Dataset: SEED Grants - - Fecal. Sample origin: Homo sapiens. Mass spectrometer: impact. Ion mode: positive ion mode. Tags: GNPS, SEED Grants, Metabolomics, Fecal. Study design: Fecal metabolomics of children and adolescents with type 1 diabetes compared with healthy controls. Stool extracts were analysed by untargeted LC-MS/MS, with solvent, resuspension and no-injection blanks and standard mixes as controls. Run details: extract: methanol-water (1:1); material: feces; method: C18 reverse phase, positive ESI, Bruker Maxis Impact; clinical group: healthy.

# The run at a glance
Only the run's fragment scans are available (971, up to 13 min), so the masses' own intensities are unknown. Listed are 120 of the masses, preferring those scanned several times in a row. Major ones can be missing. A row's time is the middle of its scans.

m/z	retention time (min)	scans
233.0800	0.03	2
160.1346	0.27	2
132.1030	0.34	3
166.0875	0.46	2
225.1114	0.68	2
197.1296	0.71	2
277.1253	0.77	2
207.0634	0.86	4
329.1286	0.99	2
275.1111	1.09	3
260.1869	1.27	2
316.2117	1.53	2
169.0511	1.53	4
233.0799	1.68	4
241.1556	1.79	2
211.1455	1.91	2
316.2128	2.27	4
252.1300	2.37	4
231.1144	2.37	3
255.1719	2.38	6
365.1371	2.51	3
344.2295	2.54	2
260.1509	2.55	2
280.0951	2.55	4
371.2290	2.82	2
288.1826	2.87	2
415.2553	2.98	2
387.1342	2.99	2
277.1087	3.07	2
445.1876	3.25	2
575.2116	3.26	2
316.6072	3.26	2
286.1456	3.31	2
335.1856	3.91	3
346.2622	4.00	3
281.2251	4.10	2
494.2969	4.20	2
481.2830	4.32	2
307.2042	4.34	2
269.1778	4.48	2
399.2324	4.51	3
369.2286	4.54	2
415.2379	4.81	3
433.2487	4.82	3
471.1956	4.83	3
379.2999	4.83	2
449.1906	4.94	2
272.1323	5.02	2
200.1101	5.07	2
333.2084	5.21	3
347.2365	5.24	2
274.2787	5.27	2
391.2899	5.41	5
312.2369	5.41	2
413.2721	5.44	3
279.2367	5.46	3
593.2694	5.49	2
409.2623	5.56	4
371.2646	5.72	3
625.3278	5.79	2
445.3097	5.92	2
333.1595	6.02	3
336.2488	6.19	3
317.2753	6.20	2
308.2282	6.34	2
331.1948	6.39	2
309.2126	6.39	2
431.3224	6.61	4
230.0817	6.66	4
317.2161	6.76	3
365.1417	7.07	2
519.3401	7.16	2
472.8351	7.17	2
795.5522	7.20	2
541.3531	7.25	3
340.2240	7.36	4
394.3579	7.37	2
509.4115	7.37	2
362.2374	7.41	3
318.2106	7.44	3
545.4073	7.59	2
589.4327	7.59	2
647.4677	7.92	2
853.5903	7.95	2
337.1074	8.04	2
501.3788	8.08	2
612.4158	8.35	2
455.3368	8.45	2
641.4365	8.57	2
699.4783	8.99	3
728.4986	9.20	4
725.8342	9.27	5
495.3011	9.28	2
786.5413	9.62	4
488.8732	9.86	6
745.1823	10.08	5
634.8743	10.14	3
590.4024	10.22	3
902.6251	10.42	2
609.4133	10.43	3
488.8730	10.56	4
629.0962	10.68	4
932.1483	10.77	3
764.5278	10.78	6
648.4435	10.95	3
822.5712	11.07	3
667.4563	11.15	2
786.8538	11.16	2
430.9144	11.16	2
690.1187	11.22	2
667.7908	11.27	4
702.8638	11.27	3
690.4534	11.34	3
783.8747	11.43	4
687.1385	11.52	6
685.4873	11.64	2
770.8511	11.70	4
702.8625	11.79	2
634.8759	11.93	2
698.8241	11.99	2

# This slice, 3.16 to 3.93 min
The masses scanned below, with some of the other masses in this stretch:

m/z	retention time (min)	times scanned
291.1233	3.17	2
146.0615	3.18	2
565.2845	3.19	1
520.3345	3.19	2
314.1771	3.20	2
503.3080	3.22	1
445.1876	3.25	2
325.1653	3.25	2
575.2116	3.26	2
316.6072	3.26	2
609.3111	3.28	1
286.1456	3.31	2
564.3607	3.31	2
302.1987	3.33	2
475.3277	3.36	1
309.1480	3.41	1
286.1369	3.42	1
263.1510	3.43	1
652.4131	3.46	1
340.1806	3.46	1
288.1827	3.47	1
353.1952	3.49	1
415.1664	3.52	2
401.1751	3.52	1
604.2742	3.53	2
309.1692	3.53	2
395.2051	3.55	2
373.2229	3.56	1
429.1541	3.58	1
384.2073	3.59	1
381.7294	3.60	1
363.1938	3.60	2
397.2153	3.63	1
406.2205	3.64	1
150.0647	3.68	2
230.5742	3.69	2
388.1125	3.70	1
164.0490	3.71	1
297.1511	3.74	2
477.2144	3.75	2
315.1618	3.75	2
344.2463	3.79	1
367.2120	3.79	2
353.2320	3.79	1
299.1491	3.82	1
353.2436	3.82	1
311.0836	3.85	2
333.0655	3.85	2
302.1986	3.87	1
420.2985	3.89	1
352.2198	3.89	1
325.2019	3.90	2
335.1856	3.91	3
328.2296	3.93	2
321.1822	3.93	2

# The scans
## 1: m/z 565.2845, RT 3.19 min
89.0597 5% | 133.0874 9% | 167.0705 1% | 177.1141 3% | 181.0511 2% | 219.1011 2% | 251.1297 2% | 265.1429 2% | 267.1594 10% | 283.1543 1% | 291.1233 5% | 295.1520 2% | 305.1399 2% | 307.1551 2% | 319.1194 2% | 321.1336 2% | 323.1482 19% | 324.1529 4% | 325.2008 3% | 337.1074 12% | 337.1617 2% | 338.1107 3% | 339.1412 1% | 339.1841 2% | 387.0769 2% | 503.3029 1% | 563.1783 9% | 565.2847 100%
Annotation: Ion formula probably C24H46NaO13+. This ion alone may not settle the call. (p = 0.58).
Peaks:
565.2847 = precursor
337.1074 = C11H22NaO10+
325.2008 = C16H30NaO5+
251.1297 = C14H19O4+
181.0511 = C9H9O4+
177.1141 = C8H17O4+
167.0705 = C9H11O3+
133.0874 = C6H13O3+
89.0597 = C4H9O2+

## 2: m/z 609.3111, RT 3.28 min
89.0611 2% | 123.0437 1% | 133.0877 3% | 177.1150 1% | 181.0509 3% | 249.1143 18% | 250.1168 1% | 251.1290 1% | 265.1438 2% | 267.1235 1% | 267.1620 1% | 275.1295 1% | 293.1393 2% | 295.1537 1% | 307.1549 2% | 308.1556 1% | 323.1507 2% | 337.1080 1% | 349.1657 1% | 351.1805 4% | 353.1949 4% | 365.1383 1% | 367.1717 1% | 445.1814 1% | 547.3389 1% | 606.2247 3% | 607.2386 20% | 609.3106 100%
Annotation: Likely formula C26H50O14 ([M+Na]+, ion C26H50NaO14+). This ion alone may not settle the call. (p = 0.86).
Peaks:
609.3106 = precursor
365.1383 = C13H26NaO10+
353.1949 = C17H30NaO6+
337.1080 = C11H22NaO10+
275.1295 = C16H19O4+
267.1620 = C15H23O4+
251.1290 = C14H19O4+
249.1143 = C14H17O4+
181.0509 = C9H9O4+
133.0877 = C6H13O3+
89.0611 = C4H9O2+

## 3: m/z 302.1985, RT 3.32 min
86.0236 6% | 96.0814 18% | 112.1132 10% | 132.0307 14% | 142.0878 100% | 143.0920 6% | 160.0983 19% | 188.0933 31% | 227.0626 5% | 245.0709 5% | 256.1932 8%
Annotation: Likely formula C15H27NO5 ([M+H]+, ion C15H28NO5+). (p = 0.92). Likely class: Carboxylic acids and derivatives. This scan alone may not settle the call.
Peaks:
256.1932 = C14H26NO3+ loss of CH2O2
188.0933 = C8H14NO4+
160.0983 = C7H14NO3+
142.0878 = C7H12NO2+
132.0307 = C4H6NO4+
112.1132 = C7H14N+
96.0814 = C6H10N+
86.0236 = C3H4NO2+

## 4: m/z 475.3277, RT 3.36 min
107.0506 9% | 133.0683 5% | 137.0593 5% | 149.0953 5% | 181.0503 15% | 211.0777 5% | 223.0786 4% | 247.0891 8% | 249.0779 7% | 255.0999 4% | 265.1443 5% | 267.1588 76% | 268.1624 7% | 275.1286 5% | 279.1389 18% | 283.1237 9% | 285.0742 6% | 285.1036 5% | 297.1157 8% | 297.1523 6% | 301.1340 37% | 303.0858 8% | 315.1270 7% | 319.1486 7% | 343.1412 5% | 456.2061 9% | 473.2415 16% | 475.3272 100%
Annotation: Ion formula probably C24H44N4NaO4+. This ion alone may not settle the call.

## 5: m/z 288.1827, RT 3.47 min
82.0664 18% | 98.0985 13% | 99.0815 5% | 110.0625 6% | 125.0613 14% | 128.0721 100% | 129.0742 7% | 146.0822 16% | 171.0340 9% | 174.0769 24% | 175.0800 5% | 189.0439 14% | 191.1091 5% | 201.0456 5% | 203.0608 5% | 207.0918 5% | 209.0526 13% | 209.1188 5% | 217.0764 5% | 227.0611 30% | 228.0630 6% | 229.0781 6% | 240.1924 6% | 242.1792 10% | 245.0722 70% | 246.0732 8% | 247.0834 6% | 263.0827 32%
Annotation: Ion formula probably C14H26NO5+. (p = 0.53).
Peaks:
209.1188 = C12H17O3+
191.1091 = C12H15O2+
174.0769 = C7H12NO4+
146.0822 = C6H12NO3+
128.0721 = C6H10NO2+
125.0613 = C7H9O2+
99.0815 = C6H11O+
98.0985 = C6H12N+
82.0664 = C5H8N+

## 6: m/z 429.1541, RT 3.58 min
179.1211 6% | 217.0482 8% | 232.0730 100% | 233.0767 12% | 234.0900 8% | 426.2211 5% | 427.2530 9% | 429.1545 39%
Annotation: Tentatively COc1cc(C(O)C(CO)Oc2c(OC)cc(C=CCO)cc2OC)ccc1O (C21H26O8, [M+Na]+). (p = 0.55).
Possible structures for C21H26O8 [M+Na]+ (probability):
0.55 COc1cc(C(O)C(CO)Oc2c(OC)cc(C=CCO)cc2OC)ccc1O
0.04 COc1ccc(C(O)C(CO)Oc2c(OC)cc(C=CCO)cc2OC)cc1O
0.41 other

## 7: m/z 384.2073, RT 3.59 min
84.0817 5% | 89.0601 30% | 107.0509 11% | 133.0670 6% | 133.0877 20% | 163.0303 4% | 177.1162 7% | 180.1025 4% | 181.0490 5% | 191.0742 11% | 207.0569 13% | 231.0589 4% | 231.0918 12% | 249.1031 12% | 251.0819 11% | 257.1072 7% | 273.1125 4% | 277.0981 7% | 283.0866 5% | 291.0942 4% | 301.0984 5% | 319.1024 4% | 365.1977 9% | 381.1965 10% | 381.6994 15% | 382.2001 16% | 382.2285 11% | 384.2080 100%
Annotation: Low-mass fragments fit 89.0601 C4H9O2+, 84.0817 C5H10N+. Possible markers: 89.0601 (polyethylene glycol unit), 84.0817 (lysine or pipecolate immonium).

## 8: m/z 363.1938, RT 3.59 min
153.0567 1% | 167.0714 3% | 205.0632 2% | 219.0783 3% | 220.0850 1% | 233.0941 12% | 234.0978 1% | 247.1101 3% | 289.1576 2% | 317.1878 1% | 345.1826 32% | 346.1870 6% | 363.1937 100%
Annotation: Ion formula probably C19H27N2O5+. (p = 0.51).
Peaks:
363.1937 = precursor
345.1826 = C19H25N2O4+ loss of H2O
317.1878 = C18H25N2O3+ loss of CH2O2
289.1576 = C16H21N2O3+ loss of C3H6O2
205.0632 = C10H9N2O3+
167.0714 = C9H11O3+
153.0567 = C8H9O3+

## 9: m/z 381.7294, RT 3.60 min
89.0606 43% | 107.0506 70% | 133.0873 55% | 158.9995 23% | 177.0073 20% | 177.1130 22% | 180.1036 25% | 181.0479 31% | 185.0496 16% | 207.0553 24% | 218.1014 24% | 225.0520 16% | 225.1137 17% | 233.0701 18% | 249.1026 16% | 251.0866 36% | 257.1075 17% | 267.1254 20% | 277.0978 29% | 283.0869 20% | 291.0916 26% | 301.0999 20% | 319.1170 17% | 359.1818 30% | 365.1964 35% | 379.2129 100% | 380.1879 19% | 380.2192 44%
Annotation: Low-mass fragments fit 89.0606 C4H9O2+. Possible markers: 89.0606 (polyethylene glycol unit).

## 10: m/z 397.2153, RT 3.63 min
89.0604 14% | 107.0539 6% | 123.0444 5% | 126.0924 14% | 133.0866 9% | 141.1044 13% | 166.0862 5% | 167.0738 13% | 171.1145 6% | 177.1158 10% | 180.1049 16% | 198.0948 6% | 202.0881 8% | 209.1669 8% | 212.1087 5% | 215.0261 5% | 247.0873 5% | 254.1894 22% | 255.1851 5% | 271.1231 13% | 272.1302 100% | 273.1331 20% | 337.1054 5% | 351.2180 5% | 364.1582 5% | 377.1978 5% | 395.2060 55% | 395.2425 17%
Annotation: Low-mass fragments fit 141.1044 C7H13N2O+, 89.0604 C4H9O2+.

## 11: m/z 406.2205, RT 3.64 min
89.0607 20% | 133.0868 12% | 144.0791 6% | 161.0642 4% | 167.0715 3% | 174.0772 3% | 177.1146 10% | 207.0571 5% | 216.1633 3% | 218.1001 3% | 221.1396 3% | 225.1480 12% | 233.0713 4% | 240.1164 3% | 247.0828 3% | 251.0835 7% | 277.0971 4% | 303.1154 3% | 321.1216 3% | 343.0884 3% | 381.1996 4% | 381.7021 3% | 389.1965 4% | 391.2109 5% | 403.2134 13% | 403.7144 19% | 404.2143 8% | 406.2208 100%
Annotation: Ion formula probably C22H32NO6+. The call may need more than this one scan. (p = 0.64).
Peaks:
406.2208 = precursor
389.1965 = C22H29O6+ loss of NH3
225.1480 = C13H21O3+
174.0772 = C7H12NO4+
167.0715 = C9H11O3+

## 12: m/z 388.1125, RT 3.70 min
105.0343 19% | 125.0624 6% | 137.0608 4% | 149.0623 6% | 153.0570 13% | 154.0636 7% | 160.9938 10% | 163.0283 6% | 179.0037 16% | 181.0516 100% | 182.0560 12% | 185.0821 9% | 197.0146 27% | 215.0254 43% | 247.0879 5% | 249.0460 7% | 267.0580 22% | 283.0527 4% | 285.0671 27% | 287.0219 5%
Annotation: Ranked ion formulas (unconfirmed): C19H19FN3O3S+ 0.09.

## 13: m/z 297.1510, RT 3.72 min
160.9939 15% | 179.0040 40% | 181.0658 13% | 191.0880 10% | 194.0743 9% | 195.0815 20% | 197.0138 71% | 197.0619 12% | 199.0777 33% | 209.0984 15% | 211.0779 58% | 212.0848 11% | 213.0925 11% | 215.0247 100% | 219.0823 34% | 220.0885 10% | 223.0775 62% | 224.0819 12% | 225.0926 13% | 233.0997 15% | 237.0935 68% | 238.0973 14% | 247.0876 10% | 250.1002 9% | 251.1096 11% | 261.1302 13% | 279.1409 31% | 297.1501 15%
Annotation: Likely metal adduct ion. (p = 0.77)

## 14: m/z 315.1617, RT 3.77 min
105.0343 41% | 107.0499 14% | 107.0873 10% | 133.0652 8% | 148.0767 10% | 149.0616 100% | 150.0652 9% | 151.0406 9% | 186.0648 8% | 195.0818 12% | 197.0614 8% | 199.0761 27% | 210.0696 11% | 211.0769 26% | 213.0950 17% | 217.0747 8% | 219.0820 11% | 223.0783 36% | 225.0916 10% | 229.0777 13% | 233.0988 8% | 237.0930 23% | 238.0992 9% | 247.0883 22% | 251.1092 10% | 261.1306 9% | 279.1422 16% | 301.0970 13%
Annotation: Likely formula C19H22O4 ([M+H]+, ion C19H23O4+). This scan alone may not settle the call. (p = 0.80).
Possible structures for C19H22O4 [M+H]+ (probability):
0.31 Oc1ccc2cc1-c1cc(ccc1O)CCC(O)CC(O)CC2
0.69 other
Peaks:
261.1306 = C19H17O+ loss of 3 H2O
251.1092 = C17H15O2+
237.0930 = C16H13O2+
233.0988 = C17H13O+
225.0916 = C15H13O2+ loss of C4H10O2
219.0820 = C16H11O+
211.0769 = C14H11O2+
199.0761 = C13H11O2+
197.0614 = C13H9O2+
195.0818 = C14H11O+
151.0406 = C8H7O3+
149.0616 = C9H9O2+
133.0652 = C9H9O+
107.0873 = C8H11+
107.0499 = C7H7O+
105.0343 = C7H5O+

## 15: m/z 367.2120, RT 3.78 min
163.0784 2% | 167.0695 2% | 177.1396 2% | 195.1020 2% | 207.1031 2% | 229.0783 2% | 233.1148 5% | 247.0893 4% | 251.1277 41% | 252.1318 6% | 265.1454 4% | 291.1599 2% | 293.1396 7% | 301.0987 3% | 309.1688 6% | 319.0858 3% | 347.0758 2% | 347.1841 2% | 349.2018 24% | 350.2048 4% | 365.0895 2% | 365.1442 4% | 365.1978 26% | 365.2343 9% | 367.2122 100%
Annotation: Ion formula probably C18H32NaO6+. This scan alone may not settle the call. (p = 0.55).
Peaks:
367.2122 = precursor
349.2018 = C18H30NaO5+ loss of H2O
293.1396 = C14H22NaO5+ loss of C4H10O
265.1454 = C15H21O4+
251.1277 = C12H20NaO4+
233.1148 = C12H18NaO3+
195.1020 = C11H15O3+

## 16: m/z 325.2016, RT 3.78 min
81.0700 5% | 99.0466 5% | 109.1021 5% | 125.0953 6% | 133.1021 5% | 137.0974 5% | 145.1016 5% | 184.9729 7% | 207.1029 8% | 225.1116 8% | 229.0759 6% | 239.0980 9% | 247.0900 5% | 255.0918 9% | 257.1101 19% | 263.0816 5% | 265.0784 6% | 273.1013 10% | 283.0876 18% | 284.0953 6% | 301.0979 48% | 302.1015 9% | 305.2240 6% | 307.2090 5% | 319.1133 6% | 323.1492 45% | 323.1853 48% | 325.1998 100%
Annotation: Likely metal adduct ion. (p = 0.58)

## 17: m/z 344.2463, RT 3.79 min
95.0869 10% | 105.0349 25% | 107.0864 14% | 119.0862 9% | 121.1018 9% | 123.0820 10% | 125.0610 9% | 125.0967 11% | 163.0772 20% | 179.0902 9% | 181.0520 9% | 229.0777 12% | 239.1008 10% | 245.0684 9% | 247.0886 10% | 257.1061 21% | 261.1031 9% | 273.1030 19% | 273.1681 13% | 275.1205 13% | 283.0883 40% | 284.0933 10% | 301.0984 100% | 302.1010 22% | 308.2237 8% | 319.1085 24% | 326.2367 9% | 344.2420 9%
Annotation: Low-mass fragments fit 107.0864 C8H11+, 95.0869 C7H11+.

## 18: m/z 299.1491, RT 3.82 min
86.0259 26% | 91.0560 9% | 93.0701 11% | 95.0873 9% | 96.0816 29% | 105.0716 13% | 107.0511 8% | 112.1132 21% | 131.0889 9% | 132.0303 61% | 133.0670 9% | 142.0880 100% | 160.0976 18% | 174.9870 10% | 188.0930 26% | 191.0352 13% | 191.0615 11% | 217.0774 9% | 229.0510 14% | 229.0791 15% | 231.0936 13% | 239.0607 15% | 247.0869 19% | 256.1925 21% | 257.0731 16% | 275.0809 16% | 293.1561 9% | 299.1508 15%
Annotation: Low-mass fragments fit 112.1132 C7H14N+, 96.0816 C6H10N+, 95.0873 C7H11+.

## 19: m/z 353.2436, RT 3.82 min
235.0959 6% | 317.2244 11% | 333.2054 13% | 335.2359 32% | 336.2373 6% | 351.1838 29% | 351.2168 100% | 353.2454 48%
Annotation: Likely formula C19H32N2O4 ([M+H]+, ion C19H33N2O4+). Some main peaks are unassigned, so the spectrum may be mixed.

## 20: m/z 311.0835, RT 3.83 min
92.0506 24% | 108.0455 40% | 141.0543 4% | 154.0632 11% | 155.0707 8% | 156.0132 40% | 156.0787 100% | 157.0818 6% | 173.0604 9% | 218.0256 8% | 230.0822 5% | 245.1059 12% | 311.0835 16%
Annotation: Putatively Sulfadimethoxine (C12H14N4O4S, [M+H]+): COc1cc(NS(=O)(=O)c2ccc(N)cc2)nc(OC)n1 The isomer Sulfadoxine (COc1ncnc(NS(=O)(=O)c2ccc(N)cc2)c1OC) fits about as well.
Peaks:
311.0835 = precursor
245.1059 = C12H13N4O2+ loss of H2O2S
156.0132 = C6H6NO2S+
155.0707 = C8H11O3+
141.0543 = C7H9O3+
108.0455 = C6H6NO+
92.0506 = C6H6N+

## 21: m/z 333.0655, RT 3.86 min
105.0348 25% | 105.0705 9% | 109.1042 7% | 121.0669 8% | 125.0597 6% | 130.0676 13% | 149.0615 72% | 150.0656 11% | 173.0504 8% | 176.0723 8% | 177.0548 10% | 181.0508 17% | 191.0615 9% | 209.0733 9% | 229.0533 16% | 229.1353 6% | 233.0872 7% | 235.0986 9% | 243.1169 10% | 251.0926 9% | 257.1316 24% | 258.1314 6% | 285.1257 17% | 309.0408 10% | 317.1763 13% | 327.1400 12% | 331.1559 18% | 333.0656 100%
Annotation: Comes out with scan 20, and together they fit one molecule, C12H14N4O4S, as [M+H]+ there and [M+Na]+ here. From this scan alone: Likely inorganic or metal-containing ion. This scan alone may not settle the call. (p = 0.69)

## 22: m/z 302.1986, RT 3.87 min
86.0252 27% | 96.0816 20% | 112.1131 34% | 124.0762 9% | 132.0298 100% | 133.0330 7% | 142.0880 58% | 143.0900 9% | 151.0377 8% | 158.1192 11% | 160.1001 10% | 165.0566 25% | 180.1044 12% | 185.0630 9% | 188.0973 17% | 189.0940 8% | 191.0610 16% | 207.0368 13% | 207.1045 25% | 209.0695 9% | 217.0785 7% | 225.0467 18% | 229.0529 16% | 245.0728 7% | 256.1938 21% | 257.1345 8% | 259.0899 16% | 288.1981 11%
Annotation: Ion formula probably C15H28NO5+. This scan alone may not settle the call. (p = 0.71).
Peaks:
256.1938 = C14H26NO3+ loss of CH2O2
165.0566 = C9H9O3+
158.1192 = C8H16NO2+
151.0377 = C8H7O3+
142.0880 = C7H12NO2+
132.0298 = C4H6NO4+
124.0762 = C7H10NO+
112.1131 = C7H14N+
96.0816 = C6H10N+
86.0252 = C3H4NO2+

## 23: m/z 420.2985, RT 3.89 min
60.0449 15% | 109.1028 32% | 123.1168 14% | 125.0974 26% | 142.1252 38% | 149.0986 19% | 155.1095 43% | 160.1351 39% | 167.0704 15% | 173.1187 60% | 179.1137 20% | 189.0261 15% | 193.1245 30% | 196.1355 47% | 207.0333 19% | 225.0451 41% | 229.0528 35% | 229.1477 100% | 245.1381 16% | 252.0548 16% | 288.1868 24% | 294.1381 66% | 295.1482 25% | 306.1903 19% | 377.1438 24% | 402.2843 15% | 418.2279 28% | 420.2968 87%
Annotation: Low-mass fragments fit 160.1351 C8H18NO2+, 109.1028 C8H13+, 60.0449 C2H6NO+.

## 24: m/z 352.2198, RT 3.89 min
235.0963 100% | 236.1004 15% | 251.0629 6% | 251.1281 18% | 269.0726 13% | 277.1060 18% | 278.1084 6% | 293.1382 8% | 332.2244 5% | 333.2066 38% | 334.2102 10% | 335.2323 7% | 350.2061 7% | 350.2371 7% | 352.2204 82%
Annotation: Ranked ion formulas (unconfirmed): C18H30N3O4+ 0.10.

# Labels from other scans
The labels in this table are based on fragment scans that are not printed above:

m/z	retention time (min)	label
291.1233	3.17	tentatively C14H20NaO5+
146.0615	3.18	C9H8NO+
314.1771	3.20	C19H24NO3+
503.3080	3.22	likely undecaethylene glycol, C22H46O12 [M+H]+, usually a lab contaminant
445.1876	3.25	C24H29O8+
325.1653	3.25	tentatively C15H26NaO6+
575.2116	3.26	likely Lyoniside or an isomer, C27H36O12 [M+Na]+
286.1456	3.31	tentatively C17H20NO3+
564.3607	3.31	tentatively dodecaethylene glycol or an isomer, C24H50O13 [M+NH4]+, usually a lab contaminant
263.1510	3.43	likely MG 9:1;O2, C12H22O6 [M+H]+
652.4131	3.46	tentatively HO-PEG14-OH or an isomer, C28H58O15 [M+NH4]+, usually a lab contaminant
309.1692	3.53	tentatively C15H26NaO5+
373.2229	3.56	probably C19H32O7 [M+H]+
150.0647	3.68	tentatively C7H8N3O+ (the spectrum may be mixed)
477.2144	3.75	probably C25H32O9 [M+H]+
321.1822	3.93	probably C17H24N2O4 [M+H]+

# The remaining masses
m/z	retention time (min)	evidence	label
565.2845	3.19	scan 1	tentatively C24H46NaO13+
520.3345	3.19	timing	probably [M+NH4]+ of the molecule that gives 503.3080 (likely undecaethylene glycol), usually a lab contaminant
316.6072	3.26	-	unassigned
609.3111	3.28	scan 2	probably C26H50O14 [M+Na]+
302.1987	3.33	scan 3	probably C15H27NO5 [M+H]+
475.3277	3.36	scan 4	tentatively C24H44N4NaO4+
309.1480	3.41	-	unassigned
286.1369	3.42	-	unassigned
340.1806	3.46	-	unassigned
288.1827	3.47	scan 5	tentatively C14H26NO5+
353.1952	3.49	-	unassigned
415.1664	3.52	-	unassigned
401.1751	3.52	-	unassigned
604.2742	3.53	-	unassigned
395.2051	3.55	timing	probably [M+Na]+ of the molecule that gives 373.2229 (C19H32O7)
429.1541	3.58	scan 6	tentatively COc1cc(C(O)C(CO)Oc2c(OC)cc(C=CCO)cc2OC)ccc1O, C21H26O8 [M+Na]+
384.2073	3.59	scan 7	unassigned
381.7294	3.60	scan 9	unassigned
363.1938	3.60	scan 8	tentatively C19H27N2O5+
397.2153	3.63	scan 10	unassigned
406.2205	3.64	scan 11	tentatively C22H32NO6+
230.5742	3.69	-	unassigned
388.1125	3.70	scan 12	unassigned
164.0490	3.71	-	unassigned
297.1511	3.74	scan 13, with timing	probably [M+H-H2O]+ of the molecule that gives 315.1618 (C19H22O4)
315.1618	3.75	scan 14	probably C19H22O4 [M+H]+
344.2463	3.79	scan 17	unassigned
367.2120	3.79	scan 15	tentatively C18H32NaO6+
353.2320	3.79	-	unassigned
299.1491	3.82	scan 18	unassigned
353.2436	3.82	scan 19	probably C19H32N2O4 [M+H]+ (the spectrum may be mixed)
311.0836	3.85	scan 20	putatively Sulfadimethoxine or an isomer, C12H14N4O4S [M+H]+, often an added standard
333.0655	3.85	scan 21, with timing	probably [M+Na]+ of the molecule that gives 311.0836 (putatively Sulfadimethoxine or an isomer), often an added standard
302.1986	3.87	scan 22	tentatively C15H28NO5+
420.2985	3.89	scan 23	unassigned
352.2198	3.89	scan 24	unassigned
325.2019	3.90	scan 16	probably a metal adduct ion
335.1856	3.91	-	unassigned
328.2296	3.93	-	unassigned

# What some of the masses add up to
- At 3.22 min, 2 masses probably come from one molecule, likely undecaethylene glycol (C22H46O12), usually a lab contaminant: 503.3080 [M+H]+ and 520.3345 [M+NH4]+.
- At 3.56 min, 2 masses probably come from one molecule, C19H32O7: 373.2229 [M+H]+ and 395.2051 [M+Na]+.
- At 3.75 min, 2 masses probably come from one molecule, C19H22O4: 315.1618 [M+H]+ and 297.1511 [M+H-H2O]+.
- At 3.85 min, 2 masses probably come from one molecule, putatively Sulfadimethoxine or an isomer (C12H14N4O4S), often an added standard: 311.0836 [M+H]+ and 333.0655 [M+Na]+.